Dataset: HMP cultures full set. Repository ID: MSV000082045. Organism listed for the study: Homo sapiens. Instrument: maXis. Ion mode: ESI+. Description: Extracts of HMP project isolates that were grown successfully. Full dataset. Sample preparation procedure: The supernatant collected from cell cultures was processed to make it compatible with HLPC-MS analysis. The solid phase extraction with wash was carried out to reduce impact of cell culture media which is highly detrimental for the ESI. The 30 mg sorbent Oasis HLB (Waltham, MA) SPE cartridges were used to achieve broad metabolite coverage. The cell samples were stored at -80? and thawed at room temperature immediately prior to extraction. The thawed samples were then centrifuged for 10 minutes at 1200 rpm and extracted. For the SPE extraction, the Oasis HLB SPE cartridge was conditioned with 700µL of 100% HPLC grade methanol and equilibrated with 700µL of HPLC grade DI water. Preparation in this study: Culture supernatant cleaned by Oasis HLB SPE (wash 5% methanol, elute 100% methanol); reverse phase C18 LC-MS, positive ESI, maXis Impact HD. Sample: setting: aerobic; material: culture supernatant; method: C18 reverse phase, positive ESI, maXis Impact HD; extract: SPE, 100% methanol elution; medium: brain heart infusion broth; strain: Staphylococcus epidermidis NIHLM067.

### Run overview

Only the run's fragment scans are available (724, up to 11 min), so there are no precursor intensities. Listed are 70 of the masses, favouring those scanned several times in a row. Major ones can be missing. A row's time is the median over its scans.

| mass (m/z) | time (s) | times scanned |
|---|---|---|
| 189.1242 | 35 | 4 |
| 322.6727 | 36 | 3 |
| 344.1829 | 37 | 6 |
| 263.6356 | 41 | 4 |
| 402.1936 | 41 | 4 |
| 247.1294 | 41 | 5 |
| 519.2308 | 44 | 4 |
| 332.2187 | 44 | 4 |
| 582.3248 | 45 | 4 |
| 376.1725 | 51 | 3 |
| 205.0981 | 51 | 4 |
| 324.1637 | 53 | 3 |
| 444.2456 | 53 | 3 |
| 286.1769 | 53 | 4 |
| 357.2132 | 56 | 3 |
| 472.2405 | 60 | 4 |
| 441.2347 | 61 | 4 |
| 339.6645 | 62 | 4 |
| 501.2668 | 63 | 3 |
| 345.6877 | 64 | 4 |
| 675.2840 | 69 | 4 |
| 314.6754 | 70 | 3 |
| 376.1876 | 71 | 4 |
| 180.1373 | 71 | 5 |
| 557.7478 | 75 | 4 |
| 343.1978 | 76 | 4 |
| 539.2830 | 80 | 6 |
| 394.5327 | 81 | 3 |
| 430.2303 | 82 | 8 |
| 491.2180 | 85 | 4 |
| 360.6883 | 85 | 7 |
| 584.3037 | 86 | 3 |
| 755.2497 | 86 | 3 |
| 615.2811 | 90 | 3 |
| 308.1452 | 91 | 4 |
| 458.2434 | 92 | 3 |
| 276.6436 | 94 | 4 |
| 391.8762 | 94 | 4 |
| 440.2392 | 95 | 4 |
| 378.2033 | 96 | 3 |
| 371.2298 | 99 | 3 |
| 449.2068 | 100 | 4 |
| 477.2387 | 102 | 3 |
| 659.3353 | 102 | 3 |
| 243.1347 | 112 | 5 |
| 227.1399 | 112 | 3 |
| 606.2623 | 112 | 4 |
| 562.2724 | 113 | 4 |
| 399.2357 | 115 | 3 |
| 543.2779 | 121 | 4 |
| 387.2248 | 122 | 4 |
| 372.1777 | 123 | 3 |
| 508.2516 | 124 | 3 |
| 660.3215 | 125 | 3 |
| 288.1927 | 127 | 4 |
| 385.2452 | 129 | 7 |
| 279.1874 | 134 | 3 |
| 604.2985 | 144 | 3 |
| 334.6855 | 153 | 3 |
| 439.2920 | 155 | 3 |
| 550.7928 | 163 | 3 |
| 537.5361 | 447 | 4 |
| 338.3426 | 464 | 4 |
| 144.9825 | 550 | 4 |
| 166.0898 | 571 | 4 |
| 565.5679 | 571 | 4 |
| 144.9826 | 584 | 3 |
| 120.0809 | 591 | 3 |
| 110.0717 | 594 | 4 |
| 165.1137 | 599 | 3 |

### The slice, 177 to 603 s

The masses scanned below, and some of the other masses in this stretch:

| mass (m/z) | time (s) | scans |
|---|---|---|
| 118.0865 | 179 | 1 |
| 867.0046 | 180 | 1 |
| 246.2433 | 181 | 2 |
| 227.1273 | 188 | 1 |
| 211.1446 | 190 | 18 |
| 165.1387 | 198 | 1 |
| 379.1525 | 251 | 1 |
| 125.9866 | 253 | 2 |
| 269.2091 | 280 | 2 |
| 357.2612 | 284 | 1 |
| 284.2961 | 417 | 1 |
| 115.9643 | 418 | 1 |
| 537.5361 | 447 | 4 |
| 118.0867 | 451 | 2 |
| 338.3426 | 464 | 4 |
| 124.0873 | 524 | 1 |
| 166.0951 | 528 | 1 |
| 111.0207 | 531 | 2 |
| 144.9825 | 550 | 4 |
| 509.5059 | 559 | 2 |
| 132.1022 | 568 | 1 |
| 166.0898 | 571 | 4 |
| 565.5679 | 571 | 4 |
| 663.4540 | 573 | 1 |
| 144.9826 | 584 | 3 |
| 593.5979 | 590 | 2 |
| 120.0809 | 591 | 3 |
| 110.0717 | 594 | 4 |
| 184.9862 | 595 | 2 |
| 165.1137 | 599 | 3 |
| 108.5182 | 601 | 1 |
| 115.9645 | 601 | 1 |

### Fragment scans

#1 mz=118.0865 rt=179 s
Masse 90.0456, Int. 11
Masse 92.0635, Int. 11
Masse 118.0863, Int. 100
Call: Tentative composition C5H12NO2+. This scan alone may not settle the call.

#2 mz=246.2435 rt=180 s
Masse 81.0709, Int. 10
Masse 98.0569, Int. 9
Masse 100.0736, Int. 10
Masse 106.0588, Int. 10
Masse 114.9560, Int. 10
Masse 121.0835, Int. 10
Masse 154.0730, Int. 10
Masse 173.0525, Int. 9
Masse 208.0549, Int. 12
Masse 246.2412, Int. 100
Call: Tentative composition C14H32NO2+. This scan alone may not settle the call.

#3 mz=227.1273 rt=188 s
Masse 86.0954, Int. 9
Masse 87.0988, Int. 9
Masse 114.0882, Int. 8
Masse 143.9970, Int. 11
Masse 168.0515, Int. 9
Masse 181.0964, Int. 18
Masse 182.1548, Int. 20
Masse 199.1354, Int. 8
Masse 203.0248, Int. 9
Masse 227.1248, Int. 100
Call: Fragments with one fitting formula: 86.0954 C5H12N+. Often a marker: 86.0954 (leucine or isoleucine immonium); isomers are possible.

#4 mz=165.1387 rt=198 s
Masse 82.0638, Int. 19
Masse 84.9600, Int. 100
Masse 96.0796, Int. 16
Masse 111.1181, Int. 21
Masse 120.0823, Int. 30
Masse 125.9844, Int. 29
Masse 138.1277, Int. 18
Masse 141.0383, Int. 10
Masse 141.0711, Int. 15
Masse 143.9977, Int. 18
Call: The ion is C10H17N2+. This scan alone may not settle the call. Some main peaks are unassigned, so the spectrum may be mixed.

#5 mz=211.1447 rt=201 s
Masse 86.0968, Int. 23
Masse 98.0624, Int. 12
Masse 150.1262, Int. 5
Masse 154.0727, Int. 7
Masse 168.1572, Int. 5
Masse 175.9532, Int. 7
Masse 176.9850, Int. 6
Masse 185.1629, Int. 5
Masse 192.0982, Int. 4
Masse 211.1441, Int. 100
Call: Tentative composition C11H19N2O2+.

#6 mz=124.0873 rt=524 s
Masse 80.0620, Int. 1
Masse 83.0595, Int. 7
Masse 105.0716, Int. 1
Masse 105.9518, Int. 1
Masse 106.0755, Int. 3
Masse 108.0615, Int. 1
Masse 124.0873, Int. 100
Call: The ion is C6H10N3+. This scan alone may not settle the call. (p = 0.91).
Peak formulas, by exact mass: 83.0595: C4H7N2+ (C2H3N lost) | 124.0873: precursor

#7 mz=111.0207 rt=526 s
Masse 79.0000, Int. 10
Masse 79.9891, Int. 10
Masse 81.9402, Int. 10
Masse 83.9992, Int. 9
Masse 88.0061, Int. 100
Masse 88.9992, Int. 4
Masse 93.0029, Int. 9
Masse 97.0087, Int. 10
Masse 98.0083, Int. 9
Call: Tentative composition C2H8O3P+. This scan alone may not settle the call. Some main peaks are unassigned, so the spectrum may be mixed.

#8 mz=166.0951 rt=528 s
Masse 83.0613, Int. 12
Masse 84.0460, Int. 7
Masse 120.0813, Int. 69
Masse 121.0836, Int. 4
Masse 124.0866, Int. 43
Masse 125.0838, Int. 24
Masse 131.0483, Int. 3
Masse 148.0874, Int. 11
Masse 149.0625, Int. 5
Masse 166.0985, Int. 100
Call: Fragments with one fitting formula: 83.0613 C4H7N2+.

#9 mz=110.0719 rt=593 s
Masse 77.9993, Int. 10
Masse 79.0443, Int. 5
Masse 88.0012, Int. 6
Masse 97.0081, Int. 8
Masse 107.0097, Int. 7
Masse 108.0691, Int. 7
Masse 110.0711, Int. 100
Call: The ion is C5H8N3+. This scan alone may not settle the call.

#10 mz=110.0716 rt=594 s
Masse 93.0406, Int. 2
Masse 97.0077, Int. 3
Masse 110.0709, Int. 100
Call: The ion is C5H8N3+. This scan alone may not settle the call.

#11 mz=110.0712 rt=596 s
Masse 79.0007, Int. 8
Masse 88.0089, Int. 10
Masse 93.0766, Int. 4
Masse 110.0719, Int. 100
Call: Likely formula C5H7N3 ([M+H]+, ion C5H8N3+).

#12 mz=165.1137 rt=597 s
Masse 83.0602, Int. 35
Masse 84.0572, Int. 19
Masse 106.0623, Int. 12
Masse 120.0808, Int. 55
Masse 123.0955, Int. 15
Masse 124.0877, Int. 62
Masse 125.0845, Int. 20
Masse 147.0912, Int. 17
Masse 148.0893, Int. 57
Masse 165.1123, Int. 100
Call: The ion is C8H13N4+. This scan alone may not settle the call.

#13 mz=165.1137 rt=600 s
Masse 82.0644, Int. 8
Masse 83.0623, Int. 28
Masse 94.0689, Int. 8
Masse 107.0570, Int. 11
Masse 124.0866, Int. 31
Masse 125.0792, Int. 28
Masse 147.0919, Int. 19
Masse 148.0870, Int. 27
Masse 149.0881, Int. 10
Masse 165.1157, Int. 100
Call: The ion at 83.0623 would be the monomer if this is a proton-bound dimer. Losses from the precursor: NH3 to 148.0870. Fragments with one fitting formula: 82.0644 C5H8N+.

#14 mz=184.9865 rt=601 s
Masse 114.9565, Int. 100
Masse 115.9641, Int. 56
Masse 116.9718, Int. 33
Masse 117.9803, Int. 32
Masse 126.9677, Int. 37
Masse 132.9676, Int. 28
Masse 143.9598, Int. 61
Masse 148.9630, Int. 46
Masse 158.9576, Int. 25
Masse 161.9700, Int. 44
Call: Reads as inorganic or metal-containing ion. (p = 0.80)

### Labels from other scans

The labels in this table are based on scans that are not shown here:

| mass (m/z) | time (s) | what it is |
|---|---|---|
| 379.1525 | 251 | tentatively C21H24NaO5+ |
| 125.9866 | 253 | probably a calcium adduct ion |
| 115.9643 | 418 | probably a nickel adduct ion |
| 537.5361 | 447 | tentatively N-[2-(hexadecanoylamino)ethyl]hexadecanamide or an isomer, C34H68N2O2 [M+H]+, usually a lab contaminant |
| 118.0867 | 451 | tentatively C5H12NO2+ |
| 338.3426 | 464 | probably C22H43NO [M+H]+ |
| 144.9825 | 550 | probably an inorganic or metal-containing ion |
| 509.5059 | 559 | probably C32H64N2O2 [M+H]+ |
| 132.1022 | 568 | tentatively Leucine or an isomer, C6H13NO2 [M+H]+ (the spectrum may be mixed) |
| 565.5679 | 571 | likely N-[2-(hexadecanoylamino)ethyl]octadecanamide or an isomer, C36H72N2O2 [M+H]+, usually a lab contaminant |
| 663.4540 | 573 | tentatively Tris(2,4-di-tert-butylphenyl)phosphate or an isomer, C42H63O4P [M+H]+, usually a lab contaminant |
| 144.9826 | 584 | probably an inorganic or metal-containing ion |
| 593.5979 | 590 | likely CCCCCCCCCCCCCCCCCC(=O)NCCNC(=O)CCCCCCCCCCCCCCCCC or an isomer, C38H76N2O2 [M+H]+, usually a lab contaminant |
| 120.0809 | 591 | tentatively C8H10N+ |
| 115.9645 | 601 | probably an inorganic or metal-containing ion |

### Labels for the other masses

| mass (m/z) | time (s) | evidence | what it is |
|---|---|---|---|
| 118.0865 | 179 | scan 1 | tentatively C5H12NO2+ |
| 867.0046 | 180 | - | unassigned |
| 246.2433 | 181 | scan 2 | tentatively C14H32NO2+ |
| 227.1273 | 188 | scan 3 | unassigned |
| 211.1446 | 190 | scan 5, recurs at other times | tentatively C11H19N2O2+ (perhaps background, or a peak's tail) |
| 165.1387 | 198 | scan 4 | probably C10H17N2+ (the spectrum may be mixed) |
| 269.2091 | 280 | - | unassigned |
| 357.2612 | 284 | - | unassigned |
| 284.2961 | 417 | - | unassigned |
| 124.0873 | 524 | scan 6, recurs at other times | probably C6H10N3+ (perhaps background, or a peak's tail) |
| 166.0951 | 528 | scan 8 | unassigned |
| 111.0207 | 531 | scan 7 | tentatively C2H8O3P+ (the spectrum may be mixed) |
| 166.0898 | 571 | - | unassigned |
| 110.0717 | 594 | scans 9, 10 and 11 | probably C5H7N3 [M+H]+ |
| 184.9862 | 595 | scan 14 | probably an inorganic or metal-containing ion |
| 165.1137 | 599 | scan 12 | probably C8H13N4+ |
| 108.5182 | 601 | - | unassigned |